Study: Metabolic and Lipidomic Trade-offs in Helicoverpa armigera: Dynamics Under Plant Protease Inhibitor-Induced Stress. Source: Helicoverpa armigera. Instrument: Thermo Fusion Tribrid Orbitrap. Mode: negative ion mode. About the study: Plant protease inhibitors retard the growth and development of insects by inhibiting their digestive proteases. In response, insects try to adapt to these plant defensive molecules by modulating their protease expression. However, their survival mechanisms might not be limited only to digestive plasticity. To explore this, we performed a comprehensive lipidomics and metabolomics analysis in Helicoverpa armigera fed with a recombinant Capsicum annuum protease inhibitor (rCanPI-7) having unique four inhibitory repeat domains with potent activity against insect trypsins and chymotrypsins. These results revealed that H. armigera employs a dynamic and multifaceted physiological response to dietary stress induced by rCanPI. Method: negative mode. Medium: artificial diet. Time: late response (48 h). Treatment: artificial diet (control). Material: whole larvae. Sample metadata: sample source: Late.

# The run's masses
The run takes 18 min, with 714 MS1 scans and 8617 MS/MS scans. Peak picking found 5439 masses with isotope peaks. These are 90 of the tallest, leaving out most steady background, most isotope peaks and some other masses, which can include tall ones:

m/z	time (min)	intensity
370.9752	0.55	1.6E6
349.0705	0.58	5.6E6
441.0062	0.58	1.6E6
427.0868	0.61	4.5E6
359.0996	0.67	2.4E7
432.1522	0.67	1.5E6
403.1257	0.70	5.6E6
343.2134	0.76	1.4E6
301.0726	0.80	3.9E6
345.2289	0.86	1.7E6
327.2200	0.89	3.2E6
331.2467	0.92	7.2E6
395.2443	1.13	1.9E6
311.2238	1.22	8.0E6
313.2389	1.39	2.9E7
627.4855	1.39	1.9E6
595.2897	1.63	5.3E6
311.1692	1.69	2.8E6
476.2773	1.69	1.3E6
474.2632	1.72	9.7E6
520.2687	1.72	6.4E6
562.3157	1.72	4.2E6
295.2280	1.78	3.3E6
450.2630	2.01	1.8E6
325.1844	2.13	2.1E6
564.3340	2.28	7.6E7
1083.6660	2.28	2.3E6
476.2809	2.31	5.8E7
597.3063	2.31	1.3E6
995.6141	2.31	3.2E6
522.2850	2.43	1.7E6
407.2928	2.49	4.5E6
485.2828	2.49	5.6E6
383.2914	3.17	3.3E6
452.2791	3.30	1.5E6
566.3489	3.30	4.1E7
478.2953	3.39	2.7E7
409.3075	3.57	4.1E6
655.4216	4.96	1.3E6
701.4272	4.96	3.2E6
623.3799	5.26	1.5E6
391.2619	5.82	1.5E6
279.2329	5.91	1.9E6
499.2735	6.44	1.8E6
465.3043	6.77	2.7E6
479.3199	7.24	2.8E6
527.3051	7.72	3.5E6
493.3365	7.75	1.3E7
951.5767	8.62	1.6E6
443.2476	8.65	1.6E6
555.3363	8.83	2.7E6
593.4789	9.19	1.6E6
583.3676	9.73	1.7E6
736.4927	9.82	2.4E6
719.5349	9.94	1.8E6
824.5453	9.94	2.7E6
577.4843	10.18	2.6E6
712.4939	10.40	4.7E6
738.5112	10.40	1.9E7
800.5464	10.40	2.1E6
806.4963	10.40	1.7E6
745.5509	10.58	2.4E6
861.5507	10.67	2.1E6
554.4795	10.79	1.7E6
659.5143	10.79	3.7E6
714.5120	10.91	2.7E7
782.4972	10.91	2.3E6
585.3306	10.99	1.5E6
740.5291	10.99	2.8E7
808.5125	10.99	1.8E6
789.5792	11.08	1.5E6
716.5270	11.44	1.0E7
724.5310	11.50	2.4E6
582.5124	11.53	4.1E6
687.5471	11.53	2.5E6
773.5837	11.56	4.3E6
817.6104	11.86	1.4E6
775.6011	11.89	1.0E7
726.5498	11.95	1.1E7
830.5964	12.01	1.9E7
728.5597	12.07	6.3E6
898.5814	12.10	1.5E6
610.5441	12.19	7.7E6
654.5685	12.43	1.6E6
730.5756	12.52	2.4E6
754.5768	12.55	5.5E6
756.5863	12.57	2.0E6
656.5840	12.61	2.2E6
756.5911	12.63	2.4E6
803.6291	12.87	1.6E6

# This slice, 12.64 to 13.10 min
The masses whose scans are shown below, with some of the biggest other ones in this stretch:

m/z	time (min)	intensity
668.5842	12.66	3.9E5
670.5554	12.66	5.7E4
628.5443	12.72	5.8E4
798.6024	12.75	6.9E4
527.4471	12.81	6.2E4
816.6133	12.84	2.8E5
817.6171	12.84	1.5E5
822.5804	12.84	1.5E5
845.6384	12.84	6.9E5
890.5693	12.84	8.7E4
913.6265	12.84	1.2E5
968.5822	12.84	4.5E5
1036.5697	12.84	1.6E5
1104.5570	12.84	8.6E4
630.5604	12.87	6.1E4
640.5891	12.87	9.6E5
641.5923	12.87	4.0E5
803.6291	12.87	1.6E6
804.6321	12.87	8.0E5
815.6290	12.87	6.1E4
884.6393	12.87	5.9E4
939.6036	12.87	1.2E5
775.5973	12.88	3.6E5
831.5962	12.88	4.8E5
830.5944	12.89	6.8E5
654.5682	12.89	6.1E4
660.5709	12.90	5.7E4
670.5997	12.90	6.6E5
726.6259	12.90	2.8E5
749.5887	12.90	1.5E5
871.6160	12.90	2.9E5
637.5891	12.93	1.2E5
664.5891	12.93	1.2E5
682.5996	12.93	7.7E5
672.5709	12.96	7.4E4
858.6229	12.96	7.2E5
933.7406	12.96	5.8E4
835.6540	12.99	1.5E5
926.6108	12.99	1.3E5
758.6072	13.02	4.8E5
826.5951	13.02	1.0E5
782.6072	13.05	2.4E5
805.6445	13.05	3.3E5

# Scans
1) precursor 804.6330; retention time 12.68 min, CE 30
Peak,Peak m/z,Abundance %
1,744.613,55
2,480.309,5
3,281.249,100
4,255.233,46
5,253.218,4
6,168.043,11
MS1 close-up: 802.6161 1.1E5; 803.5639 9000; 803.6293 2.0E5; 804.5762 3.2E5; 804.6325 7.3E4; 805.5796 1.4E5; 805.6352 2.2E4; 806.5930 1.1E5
Lipid SM 38:1;O2 (C43H87N2O6P, [M+HCOO]-); chains and positions are not fixed. What was isolated is the M+1 isotope of that ion. Estimated probability 0.92. The spectrum may be mixed.

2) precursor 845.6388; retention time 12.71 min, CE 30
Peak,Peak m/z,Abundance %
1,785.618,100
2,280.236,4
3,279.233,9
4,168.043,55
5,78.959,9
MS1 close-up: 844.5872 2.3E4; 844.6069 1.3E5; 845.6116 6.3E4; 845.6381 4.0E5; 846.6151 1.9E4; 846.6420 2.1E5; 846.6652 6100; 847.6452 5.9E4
Tentatively the lipid SM 40:2;O3 (C45H89N2O7P, [M+HCOO]-). Estimated probability 0.83.
Peaks:
  78.959 = O3P-
  168.043 = C4H11NO4P-
  279.233 = C18H31O2-
  785.618 = C44H86N2O7P- loss of C2H4O2

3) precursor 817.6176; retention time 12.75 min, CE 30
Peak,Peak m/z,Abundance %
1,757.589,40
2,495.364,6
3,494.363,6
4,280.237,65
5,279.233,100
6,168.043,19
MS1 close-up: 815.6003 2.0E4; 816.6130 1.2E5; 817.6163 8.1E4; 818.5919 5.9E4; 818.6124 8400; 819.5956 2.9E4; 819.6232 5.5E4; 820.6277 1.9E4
Likely the lipid PC O-36:2 (C44H86NO7P, [M+HCOO]-). What was isolated is the M+1 isotope of that ion. Estimated probability 0.81.

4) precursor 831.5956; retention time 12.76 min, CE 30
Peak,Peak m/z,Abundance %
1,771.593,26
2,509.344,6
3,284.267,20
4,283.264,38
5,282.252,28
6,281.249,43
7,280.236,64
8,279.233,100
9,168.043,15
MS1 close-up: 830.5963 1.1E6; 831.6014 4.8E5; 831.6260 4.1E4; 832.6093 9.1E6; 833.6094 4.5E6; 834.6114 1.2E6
Likely the lipid PC 36:2 (C44H84NO8P, [M+HCOO]-). What was isolated is the M+1 isotope of that ion. Estimated probability 0.89.

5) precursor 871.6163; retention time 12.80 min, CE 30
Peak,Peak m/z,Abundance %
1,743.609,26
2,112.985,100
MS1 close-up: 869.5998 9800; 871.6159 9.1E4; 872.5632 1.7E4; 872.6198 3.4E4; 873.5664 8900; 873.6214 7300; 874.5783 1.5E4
Ion formula C45H89N2NaO10P-; adduct and structure open. Another ion of the same compound would help confirm this. Estimated probability 0.97.
Peaks:
  112.985 = C2H2NaO4-

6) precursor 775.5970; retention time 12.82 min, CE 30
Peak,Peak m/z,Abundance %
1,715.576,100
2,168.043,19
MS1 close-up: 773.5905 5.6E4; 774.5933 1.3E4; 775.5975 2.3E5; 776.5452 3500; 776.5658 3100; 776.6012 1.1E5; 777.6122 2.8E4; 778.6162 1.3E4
SM 36:1;O2, C41H83N2O6P, [M+HCOO]-; sphingomyelin by its class-specific fragments. Sum composition; the individual chains are not resolved.
Peaks:
  168.043 = C4H11NO4P-
  715.576 = C40H80N2O6P- loss of C2H4O2

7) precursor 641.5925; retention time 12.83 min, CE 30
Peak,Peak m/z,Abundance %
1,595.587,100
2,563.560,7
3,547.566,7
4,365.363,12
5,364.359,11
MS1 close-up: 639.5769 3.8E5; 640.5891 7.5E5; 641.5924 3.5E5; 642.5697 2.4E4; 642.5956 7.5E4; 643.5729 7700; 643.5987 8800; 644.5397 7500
Likely inorganic or metal-containing ion. Estimated probability 0.80.

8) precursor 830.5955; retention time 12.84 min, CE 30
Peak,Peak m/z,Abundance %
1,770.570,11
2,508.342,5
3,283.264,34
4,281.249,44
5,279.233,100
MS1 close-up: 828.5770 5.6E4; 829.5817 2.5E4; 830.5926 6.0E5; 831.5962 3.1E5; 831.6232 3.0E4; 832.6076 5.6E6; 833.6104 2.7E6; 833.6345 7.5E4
Lipid: PC 36:2 (C44H84NO8P, [M+HCOO]-).
Peaks:
  279.233 = C18H31O2-
  281.249 = C18H33O2-
  283.264 = C18H35O2-
  508.342 = C25H51NO7P-
  770.570 = C43H81NO8P- loss of C2H4O2

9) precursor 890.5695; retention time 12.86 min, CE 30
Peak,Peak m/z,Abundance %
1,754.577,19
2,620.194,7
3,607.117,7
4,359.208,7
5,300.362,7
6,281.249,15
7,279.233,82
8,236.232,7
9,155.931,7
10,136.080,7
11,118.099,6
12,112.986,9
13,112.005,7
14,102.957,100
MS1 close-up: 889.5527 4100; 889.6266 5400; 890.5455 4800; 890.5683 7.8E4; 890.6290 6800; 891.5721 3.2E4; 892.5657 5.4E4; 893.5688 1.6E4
No formula scored well. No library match.

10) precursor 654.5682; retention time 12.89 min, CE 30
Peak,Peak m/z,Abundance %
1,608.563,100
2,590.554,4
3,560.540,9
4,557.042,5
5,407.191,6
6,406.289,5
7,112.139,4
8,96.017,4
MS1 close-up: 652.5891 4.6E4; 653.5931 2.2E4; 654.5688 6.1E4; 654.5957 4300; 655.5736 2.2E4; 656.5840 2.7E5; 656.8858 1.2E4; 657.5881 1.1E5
Ion formula C39H76NO6-; adduct and structure open. Estimated probability 1.00.
Peaks:
  560.540 = C37H70NO2- loss of C2H6O4
  590.554 = C38H72NO3- loss of CH2O2 + H2O
  608.563 = C38H74NO4- loss of CH2O2

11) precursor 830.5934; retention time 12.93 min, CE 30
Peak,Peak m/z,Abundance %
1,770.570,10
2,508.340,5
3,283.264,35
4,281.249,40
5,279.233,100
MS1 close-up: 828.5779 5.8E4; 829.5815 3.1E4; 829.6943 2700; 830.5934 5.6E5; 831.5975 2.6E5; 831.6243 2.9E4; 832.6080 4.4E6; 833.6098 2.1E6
Fragments are those of a phosphatidylcholine. Mass fits PC 36:2, C44H84NO8P, as [M+HCOO]-. Only the total of carbons and double bonds is known.
Peaks:
  279.233 = C18H31O2-
  281.249 = C18H33O2-
  283.264 = C18H35O2-
  508.340 = C25H51NO7P-
  770.570 = C43H81NO8P- loss of C2H4O2

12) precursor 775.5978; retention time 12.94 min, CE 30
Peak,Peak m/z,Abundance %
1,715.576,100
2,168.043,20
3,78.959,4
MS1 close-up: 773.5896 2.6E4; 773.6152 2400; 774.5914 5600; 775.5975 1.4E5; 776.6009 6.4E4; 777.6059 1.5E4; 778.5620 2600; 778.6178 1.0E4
Level 3: SM 36:1;O2 | C41H83N2O6P | [M+HCOO]-. Only the total of carbons and double bonds is known.
Peaks:
  78.959 = O3P-
  168.043 = C4H11NO4P-
  715.576 = C40H80N2O6P- loss of C2H4O2

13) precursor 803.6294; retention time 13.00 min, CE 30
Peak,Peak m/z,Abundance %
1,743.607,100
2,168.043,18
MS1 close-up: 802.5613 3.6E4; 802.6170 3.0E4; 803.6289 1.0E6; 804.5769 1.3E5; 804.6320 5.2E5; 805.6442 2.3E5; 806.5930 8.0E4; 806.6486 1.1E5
Lipid SM 38:1;O2 (C43H87N2O6P, [M+HCOO]-); chains and positions are not fixed. Estimated probability 0.99.
Peaks:
  168.043 = C4H11NO4P-
  743.607 = C42H84N2O6P- loss of C2H4O2

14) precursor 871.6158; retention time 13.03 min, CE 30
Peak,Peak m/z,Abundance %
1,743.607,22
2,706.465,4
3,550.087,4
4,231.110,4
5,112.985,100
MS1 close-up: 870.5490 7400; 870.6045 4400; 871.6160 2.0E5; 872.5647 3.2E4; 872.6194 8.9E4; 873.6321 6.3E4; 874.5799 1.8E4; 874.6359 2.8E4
Elutes with scan 13, and together they fit one molecule, C43H87N2O6P, as [M+HCOO]- there and [M+HCOO+HCOONa]- here. So this ion is probably C45H89N2NaO10P-.
Peaks:
  112.985 = C2H2NaO4-

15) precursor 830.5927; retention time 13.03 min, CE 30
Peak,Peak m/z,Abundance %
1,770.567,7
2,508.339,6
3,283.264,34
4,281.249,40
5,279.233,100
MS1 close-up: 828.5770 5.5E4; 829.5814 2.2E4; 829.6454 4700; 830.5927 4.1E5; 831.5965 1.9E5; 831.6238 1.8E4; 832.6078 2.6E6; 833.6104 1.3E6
[M+HCOO]- of PC 36:2, C44H84NO8P (rule-based lipid annotation). Only the total of carbons and double bonds is known.
Peaks:
  279.233 = C18H31O2-
  281.249 = C18H33O2-
  283.264 = C18H35O2-
  508.339 = C25H51NO7P-
  770.567 = C43H81NO8P- loss of C2H4O2

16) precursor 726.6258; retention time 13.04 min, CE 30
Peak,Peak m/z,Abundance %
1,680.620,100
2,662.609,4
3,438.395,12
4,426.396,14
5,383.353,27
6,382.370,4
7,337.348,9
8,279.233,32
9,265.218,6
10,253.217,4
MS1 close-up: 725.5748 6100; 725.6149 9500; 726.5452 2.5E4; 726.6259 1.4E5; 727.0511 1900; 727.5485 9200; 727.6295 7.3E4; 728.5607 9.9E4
Ion formula C43H84NO7-; adduct and structure open. Estimated probability 1.00. Class: Sphingolipids.
Peaks:
  253.217 = C16H29O2-
  265.218 = C17H29O2-
  279.233 = C18H31O2-
  337.348 = C23H45O-
  382.370 = C24H48NO2-
  383.353 = C24H47O3-
  426.396 = C26H52NO3-
  438.395 = C27H52NO3-
  662.609 = C42H80NO4- loss of CH2O2 + H2O
  680.620 = C42H82NO5- loss of CH2O2

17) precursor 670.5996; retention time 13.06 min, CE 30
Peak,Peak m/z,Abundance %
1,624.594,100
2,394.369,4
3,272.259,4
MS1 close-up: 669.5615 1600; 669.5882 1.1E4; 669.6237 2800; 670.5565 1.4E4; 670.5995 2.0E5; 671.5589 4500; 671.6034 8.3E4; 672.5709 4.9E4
Ion formula C40H80NO6-; adduct and structure open. Estimated probability 1.00. Class: Sphingolipids.
Peaks:
  272.259 = C16H34NO2-
  394.369 = C25H48NO2-
  624.594 = C39H78NO4- loss of CH2O2

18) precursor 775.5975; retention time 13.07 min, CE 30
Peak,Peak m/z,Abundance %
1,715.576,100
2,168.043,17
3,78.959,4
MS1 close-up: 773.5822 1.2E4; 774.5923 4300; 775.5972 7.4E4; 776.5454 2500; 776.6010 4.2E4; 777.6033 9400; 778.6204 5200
[M+HCOO]- of SM 36:1;O2, C41H83N2O6P (rule-based lipid annotation).
Peaks:
  78.959 = O3P-
  168.043 = C4H11NO4P-
  715.576 = C40H80N2O6P- loss of C2H4O2

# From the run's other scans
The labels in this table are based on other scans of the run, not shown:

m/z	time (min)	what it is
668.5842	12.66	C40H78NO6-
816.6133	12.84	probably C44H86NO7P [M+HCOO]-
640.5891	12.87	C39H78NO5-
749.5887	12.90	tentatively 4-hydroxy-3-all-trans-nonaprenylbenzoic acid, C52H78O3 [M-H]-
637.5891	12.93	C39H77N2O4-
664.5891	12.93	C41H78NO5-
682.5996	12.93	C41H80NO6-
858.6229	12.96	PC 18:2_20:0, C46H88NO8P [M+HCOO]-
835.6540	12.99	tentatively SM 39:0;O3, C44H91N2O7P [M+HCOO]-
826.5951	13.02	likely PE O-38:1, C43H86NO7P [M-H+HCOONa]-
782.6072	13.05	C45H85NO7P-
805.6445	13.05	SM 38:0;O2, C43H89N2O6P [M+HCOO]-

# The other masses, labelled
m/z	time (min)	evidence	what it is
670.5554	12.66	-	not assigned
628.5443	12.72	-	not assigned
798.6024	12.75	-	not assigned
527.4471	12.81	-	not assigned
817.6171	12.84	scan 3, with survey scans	probably an isotope peak of 816.6133
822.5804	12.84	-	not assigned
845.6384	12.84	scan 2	tentatively SM 40:2;O3, C45H89N2O7P [M+HCOO]-
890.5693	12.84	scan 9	not assigned
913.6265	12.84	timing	probably [M+HCOO+HCOONa]- of the molecule that gives 845.6384 (tentatively SM 40:2;O3)
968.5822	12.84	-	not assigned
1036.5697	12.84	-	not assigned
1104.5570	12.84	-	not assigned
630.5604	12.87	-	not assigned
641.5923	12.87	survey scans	probably an isotope peak of 640.5891
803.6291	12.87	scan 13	SM 38:1;O2, C43H87N2O6P [M+HCOO]-
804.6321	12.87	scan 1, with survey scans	probably an isotope peak of 803.6291
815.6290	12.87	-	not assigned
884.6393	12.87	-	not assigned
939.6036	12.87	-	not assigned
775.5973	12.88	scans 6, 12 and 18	SM 36:1;O2, C41H83N2O6P [M+HCOO]-
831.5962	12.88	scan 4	perhaps an isotope peak of C45H85NO10P-
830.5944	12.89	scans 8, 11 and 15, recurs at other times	PC 36:2, C44H84NO8P [M+HCOO]- (perhaps background, or a peak's tail)
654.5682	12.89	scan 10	C39H76NO6-
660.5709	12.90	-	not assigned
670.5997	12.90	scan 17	C40H80NO6-
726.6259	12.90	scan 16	C43H84NO7-
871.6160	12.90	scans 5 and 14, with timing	probably [M+HCOO+HCOONa]- of the molecule that gives 803.6291 (SM 38:1;O2)
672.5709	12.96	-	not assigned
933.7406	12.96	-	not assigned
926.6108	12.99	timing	probably [M+HCOO+HCOONa]- of the molecule that gives 858.6229 (PC 18:2_20:0)
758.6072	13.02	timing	probably [M-H]- of the molecule that gives 826.5951 (likely PE O-38:1)

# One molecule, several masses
- At 12.84 min, 2 masses probably come from one molecule, tentatively SM 40:2;O3 (C45H89N2O7P): 845.6384 [M+HCOO]- and 913.6265 [M+HCOO+HCOONa]-.
- At 12.87 min, 2 masses probably come from one molecule, SM 38:1;O2 (C43H87N2O6P): 803.6291 [M+HCOO]- and 871.6160 [M+HCOO+HCOONa]-.
- At 12.96 min, 2 masses probably come from one molecule, PC 18:2_20:0 (C46H88NO8P): 858.6229 [M+HCOO]- and 926.6108 [M+HCOO+HCOONa]-.
- At 13.02 min, 2 masses probably come from one molecule, likely PE O-38:1 (C43H86NO7P): 826.5951 [M-H+HCOONa]- and 758.6072 [M-H]-.